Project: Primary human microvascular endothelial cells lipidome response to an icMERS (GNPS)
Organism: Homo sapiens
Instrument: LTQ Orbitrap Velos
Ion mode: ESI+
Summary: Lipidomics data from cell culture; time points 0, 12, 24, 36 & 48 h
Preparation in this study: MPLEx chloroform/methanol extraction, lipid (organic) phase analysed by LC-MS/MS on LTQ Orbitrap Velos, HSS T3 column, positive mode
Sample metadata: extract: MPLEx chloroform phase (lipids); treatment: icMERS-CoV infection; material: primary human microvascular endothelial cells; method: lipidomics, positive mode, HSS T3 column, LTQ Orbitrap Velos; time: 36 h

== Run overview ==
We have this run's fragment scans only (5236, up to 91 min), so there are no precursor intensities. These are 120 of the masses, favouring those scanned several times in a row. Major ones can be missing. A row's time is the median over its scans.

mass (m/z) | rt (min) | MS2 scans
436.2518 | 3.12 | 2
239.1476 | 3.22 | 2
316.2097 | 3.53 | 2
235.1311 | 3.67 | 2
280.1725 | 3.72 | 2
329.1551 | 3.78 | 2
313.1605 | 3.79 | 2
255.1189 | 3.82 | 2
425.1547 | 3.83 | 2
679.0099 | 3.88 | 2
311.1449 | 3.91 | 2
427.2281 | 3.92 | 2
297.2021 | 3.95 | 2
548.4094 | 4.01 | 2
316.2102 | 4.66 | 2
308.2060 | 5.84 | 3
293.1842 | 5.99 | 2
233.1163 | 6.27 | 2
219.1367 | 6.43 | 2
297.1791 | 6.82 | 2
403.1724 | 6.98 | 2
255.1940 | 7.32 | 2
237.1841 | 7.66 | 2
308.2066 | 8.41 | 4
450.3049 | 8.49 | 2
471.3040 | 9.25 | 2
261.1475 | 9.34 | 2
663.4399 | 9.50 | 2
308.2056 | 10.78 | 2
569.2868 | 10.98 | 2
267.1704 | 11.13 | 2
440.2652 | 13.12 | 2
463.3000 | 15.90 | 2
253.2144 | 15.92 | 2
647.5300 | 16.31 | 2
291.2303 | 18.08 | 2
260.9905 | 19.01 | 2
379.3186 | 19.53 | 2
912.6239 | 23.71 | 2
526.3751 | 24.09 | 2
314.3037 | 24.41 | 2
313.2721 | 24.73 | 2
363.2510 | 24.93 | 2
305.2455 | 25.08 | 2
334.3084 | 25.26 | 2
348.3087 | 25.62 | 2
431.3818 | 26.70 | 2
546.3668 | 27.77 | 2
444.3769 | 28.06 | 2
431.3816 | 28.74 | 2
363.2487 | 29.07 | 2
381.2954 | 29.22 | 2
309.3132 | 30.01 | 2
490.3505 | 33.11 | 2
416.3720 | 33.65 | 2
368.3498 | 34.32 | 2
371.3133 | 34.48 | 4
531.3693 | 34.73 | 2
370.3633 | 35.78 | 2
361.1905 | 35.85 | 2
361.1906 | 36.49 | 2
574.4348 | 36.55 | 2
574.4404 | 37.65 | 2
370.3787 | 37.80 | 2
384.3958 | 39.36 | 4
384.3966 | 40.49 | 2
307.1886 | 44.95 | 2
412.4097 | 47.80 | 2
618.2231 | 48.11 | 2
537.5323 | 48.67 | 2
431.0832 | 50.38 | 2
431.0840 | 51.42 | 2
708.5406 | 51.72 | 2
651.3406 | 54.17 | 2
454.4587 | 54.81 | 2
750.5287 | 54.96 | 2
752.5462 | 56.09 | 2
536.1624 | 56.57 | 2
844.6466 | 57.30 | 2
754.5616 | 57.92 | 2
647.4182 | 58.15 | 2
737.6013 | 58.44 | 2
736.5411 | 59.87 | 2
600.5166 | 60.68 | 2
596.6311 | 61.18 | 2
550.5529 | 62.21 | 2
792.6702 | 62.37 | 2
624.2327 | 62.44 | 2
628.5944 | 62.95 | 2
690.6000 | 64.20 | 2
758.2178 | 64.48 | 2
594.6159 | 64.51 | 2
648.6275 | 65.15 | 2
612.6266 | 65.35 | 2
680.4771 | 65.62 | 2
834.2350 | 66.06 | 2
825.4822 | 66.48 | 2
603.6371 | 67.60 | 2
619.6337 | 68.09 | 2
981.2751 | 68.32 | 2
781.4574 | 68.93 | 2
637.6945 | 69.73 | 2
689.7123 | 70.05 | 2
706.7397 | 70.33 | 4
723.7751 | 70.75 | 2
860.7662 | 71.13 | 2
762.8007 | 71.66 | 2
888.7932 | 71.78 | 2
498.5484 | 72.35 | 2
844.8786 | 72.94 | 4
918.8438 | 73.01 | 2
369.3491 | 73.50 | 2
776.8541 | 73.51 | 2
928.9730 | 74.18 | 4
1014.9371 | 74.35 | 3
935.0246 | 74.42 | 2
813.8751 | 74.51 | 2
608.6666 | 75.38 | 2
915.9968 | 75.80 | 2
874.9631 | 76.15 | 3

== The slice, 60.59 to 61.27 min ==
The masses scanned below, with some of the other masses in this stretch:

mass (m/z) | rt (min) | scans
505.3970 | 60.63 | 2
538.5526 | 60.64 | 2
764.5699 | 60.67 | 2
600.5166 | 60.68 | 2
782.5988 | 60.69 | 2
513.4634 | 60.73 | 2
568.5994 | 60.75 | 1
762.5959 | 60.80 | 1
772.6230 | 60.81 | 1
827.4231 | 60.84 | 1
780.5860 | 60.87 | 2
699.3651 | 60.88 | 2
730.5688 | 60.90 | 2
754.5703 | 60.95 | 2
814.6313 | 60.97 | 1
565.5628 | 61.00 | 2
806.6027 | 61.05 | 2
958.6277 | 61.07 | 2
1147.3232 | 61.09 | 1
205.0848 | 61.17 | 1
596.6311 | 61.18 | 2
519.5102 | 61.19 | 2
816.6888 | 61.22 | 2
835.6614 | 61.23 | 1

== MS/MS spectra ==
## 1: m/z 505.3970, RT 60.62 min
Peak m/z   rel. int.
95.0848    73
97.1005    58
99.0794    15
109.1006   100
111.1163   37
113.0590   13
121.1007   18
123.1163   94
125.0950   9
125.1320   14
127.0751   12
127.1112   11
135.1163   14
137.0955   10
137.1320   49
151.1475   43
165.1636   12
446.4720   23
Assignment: Small ions: 165.1636 C12H21+, 151.1475 C11H19+, 137.1320 C10H17+, 135.1163 C10H15+, 127.1112 C8H15O+, 127.0751 C7H11O2+, 125.1320 C9H17+, 123.1163 C9H15+, 121.1007 C9H13+, 111.1163 C8H15+, 109.1006 C8H13+, 97.1005 C7H13+, 95.0848 C7H11+. No confident formula. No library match.

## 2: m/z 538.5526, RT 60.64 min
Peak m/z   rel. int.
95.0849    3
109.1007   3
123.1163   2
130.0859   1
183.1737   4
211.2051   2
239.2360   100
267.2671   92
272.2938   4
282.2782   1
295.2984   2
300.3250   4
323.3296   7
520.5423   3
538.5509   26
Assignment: Ion formula C35H72NO2+; adduct and structure open. (p = 0.93).
Peak formulas, by exact mass:
  239.2360: C16H31O+
  267.2671: C18H35O+
  300.3250: C19H42NO+
  323.3296: C22H43O+
  538.5509: C35H72NO2+ (precursor)

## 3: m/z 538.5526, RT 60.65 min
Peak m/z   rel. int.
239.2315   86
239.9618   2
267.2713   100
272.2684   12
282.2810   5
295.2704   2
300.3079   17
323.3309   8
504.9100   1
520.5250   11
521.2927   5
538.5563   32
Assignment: Tentative composition C35H72NO2+. This spectrum alone may not be enough to confirm it. Some main peaks are unassigned, so the spectrum may be mixed.

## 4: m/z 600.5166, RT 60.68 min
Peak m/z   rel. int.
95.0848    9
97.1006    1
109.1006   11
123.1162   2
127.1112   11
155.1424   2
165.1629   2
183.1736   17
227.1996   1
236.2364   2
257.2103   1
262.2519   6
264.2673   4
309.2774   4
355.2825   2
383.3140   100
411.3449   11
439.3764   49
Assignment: [M+NH4]+ of TG 32:0, C35H66O6 (rule-based lipid annotation).
Peak formulas, by exact mass:
  95.0848: C7H11+
  109.1006: C8H13+
  127.1112: C8H15O+
  183.1736: C12H23O+
  262.2519: C18H32N+
  383.3140: C23H43O4+
  411.3449: C25H47O4+
  439.3764: C27H51O4+

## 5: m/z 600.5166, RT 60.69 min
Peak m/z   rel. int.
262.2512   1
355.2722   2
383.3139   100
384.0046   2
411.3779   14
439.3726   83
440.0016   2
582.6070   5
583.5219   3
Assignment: Lipid: TG 32:0 (C35H66O6, [M+NH4]+).
Peak formulas, by exact mass:
  383.3139: C23H43O4+

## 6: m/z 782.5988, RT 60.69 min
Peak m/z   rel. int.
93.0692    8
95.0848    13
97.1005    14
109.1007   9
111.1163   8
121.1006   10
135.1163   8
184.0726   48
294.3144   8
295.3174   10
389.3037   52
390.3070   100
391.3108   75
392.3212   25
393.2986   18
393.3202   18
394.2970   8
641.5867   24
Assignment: Small ions: 135.1163 C10H15+, 121.1006 C9H13+, 111.1163 C8H15+, 109.1007 C8H13+, 97.1005 C7H13+, 95.0848 C7H11+, 93.0692 C7H9+. No confident formula. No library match.

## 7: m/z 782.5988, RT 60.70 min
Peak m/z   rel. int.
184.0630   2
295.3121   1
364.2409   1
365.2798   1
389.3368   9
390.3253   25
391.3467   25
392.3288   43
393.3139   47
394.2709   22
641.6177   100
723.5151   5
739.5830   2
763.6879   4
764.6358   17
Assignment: Tentative composition C45H85NO7P+. A better scan would help confirm this. (p = 0.58).
Peak formulas, by exact mass:
  393.3139: C28H41O+
  641.6177: C44H81O2+

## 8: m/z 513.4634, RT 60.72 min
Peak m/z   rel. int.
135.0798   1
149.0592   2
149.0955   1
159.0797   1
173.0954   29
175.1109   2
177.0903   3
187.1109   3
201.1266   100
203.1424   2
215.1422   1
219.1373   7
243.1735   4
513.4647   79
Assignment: Ion C35H61O2+; neutral C35H60O2, RDBE 6; structure open.
Peak formulas, by exact mass:
  173.0954: C12H13O+
  201.1266: C14H17O+
  219.1373: C14H19O2+
  513.4647: C35H61O2+ (precursor)

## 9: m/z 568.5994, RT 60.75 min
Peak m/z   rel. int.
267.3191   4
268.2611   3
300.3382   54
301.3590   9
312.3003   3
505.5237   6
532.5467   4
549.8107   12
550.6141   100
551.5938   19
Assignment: Tentative composition C37H78NO2+. A better scan would help confirm this.

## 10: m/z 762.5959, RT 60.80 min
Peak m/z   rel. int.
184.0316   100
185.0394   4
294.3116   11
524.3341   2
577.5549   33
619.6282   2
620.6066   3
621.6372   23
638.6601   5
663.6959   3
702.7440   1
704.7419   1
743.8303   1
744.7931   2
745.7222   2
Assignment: Tentative composition C42H85NO8P+.

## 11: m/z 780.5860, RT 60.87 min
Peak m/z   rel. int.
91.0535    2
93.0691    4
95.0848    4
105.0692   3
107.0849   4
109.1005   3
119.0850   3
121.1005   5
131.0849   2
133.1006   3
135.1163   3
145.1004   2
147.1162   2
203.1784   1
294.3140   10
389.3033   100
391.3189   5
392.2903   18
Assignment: Ion formula C45H83NO7P+; adduct and structure open. (p = 1.00). Class: Glycerophospholipids.
Peak formulas, by exact mass:
  95.0848: C7H11+
  121.1005: C9H13+
  294.3140: C20H40N+
  389.3033: C25H41O3+
  391.3189: C25H43O3+
  392.2903: C20H43NO4P+

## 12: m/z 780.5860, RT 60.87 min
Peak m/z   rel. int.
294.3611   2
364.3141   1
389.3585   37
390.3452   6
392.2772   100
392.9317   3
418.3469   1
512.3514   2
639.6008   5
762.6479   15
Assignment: Tentatively the lipid PE 40:3 (C45H84NO8P, [M+H-H2O]+). A better scan would help confirm this. (p = 0.67).
Peak formulas, by exact mass:
  392.2772: C23H38NO4+

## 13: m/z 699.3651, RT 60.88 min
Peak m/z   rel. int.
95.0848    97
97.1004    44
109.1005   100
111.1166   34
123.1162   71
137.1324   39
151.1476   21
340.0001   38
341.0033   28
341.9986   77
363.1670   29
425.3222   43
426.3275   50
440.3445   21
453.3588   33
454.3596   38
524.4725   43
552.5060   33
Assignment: Tentative composition C37H56NaO11+. (p = 0.51).
Peak formulas, by exact mass:
  95.0848: C7H11+
  97.1004: C7H13+
  109.1005: C8H13+
  111.1166: C8H15+
  123.1162: C9H15+
  137.1324: C10H17+
  151.1476: C11H19+

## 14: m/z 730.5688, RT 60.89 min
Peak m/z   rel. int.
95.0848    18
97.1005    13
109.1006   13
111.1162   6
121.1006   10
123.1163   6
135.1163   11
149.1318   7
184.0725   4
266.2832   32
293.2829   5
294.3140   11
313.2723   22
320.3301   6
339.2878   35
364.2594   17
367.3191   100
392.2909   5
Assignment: Ion formula C41H81NO7P+; adduct and structure open. (p = 0.99). Class: Glycerophospholipids.
Peak formulas, by exact mass:
  95.0848: C7H11+
  97.1005: C7H13+
  109.1006: C8H13+
  111.1162: C8H15+
  121.1006: C9H13+
  123.1163: C9H15+
  135.1163: C10H15+
  149.1318: C11H17+
  184.0725: C5H15NO4P+
  266.2832: C18H36N+
  293.2829: C20H37O+
  294.3140: C20H40N+
  313.2723: C19H37O3+
  320.3301: C22H42N+
  339.2878: C21H39O3+
  364.2594: C18H39NO4P+
  367.3191: C23H43O3+

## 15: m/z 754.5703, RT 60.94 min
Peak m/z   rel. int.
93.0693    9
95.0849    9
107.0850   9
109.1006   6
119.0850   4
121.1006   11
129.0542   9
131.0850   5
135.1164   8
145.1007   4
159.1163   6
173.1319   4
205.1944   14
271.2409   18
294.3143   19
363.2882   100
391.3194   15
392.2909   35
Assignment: Ion formula C43H81NO7P+; adduct and structure open. (p = 1.00). Class: Glycerophospholipids.
Peak formulas, by exact mass:
  93.0693: C7H9+
  95.0849: C7H11+
  107.0850: C8H11+
  109.1006: C8H13+
  121.1006: C9H13+
  129.0542: C6H9O3+
  131.0850: C10H11+
  135.1164: C10H15+
  145.1007: C11H13+
  159.1163: C12H15+
  173.1319: C13H17+
  205.1944: C15H25+
  271.2409: C20H31+
  294.3143: C20H40N+
  363.2882: C23H39O3+
  391.3194: C25H43O3+

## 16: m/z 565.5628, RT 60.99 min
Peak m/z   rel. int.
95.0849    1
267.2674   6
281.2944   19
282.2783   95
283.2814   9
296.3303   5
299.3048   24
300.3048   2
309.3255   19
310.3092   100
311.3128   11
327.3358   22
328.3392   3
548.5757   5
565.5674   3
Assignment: Likely N-[2-(hexadecanoylamino)ethyl]octadecanamide, CCCCCCCCCCCCCCCCCC(=O)NCCNC(=O)CCCCCCCCCCCCCCC or a close isomer (C36H72N2O2, [M+H]+). (p = 0.73). Class: Fatty Acyls.
Peak formulas, by exact mass:
  267.2674: C18H35O+
  281.2944: C18H37N2+
  282.2783: C18H36NO+
  296.3303: C20H42N+
  299.3048: C18H39N2O+
  309.3255: C20H41N2+
  310.3092: C20H40NO+
  327.3358: C20H43N2O+
  565.5674: C36H73N2O2+ (precursor)

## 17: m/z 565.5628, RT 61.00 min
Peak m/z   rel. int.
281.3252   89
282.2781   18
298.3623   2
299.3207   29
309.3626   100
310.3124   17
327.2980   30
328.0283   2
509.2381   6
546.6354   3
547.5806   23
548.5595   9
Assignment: Ion formula C36H73N2O2+; adduct and structure open. A better scan would help confirm this. Some main peaks are unassigned, so the spectrum may be mixed.

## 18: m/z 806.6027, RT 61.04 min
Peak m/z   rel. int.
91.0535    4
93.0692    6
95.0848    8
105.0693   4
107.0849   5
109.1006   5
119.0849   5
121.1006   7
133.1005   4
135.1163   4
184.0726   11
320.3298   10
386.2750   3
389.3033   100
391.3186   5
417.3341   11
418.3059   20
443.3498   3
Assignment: Tentative composition C47H85NO7P+. (p = 0.80).
Peak formulas, by exact mass:
  91.0535: C7H7+
  93.0692: C7H9+
  95.0848: C7H11+
  105.0693: C8H9+
  107.0849: C8H11+
  109.1006: C8H13+
  119.0849: C9H11+
  121.1006: C9H13+
  133.1005: C10H13+
  135.1163: C10H15+
  184.0726: C5H15NO4P+
  320.3298: C22H42N+
  389.3033: C25H41O3+
  391.3186: C25H43O3+
  417.3341: C27H45O3+
  418.3059: C22H45NO4P+

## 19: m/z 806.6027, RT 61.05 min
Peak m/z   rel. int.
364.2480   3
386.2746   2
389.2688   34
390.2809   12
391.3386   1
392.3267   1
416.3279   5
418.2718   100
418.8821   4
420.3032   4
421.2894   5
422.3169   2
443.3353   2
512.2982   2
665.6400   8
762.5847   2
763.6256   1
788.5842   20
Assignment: Tentative composition C47H85NO7P+. A better scan would help confirm this. (p = 0.78).
Peak formulas, by exact mass:
  389.2688: C24H37O4+
  421.2894: C32H37+

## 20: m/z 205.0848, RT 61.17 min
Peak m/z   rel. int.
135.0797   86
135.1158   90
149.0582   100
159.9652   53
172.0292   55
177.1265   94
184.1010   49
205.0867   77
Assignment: Tentative composition C12H13O3+.

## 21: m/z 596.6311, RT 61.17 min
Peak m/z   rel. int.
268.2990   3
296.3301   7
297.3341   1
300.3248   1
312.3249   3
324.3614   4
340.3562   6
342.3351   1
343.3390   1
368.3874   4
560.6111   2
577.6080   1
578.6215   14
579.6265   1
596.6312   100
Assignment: Likely formula C39H81NO2 ([M+H]+, ion C39H82NO2+). (p = 0.84).
Peak formulas, by exact mass:
  268.2990: C18H38N+
  296.3301: C20H42N+
  300.3248: C19H42NO+
  312.3249: C20H42NO+
  324.3614: C22H46N+
  340.3562: C22H46NO+
  342.3351: C21H44NO2+
  368.3874: C24H50NO+
  560.6111: C39H78N+ (loss of 2 H2O)
  578.6215: C39H80NO+ (loss of H2O)
  596.6312: C39H82NO2+ (precursor)

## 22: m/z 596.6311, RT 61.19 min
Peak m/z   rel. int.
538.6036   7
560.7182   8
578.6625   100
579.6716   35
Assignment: Tentative composition C39H82NO2+. A better scan would help confirm this.

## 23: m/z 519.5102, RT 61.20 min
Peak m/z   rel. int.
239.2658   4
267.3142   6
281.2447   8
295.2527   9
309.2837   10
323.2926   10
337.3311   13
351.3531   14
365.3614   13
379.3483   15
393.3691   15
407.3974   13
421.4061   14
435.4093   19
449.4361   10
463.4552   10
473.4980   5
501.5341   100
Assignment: Tentative composition C35H67O2+. A better scan would help confirm this. Some main peaks are unassigned, so the spectrum may be mixed.

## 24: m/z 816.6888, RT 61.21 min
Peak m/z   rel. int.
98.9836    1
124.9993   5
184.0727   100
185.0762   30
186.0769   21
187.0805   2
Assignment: Tentatively the lipid SM 41:2;O2 (C46H91N2O6P, [M+NH4]+). A better scan would help confirm this. (p = 0.52).
Peak formulas, by exact mass:
  124.9993: C2H6O4P+
  184.0727: C5H15NO4P+
  186.0769: C11H10N2O+•

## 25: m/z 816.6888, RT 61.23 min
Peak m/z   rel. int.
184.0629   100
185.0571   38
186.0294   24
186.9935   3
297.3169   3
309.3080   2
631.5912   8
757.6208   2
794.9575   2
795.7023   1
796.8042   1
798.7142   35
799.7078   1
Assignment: Tentatively the lipid SM 41:2;O2 (C46H91N2O6P, [M+NH4]+). A better scan would help confirm this. (p = 0.64).
Peak formulas, by exact mass:
  185.0571: C5H14O5P+

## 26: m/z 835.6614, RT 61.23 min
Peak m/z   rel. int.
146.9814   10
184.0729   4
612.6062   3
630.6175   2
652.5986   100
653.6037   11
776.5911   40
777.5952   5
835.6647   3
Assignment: Likely formula C47H93N2O6P ([M+Na]+, ion C47H93N2NaO6P+). (p = 0.96). Class: Sphingolipids.
Peak formulas, by exact mass:
  146.9814: C2H5NaO4P+
  776.5911: C44H84NNaO6P+ (loss of C3H9N)
  835.6647: C47H93N2NaO6P+ (precursor)

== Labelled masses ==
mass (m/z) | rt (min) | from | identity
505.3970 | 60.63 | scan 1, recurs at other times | not assigned (perhaps background, or a peak's tail)
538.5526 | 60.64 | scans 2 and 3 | C35H72NO2+
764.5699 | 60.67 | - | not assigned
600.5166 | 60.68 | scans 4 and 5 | TG 32:0, C35H66O6 [M+NH4]+
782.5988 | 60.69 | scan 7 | tentatively C45H85NO7P+
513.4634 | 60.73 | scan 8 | C35H61O2+
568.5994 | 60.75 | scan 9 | tentatively C37H78NO2+
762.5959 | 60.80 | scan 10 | tentatively C42H85NO8P+
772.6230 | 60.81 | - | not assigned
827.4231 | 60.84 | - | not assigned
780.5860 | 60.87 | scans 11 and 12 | tentatively PE 40:3, C45H84NO8P [M+H-H2O]+
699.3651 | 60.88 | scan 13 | tentatively C37H56NaO11+
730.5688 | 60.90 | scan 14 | C41H81NO7P+
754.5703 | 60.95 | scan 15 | C43H81NO7P+
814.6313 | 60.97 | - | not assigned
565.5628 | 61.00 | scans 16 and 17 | likely N-[2-(hexadecanoylamino)ethyl]octadecanamide or an isomer, C36H72N2O2 [M+H]+, usually a lab contaminant
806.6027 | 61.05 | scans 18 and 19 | tentatively C47H85NO7P+
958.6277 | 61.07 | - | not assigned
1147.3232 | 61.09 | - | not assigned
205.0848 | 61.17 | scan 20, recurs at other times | tentatively C12H13O3+ (perhaps background, or a peak's tail)
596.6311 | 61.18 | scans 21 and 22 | probably C39H81NO2 [M+H]+
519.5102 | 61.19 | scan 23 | tentatively C35H67O2+ (the spectrum may be mixed)
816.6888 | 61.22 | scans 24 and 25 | tentatively SM 41:2;O2, C46H91N2O6P [M+NH4]+
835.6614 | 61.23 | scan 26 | probably C47H93N2O6P [M+Na]+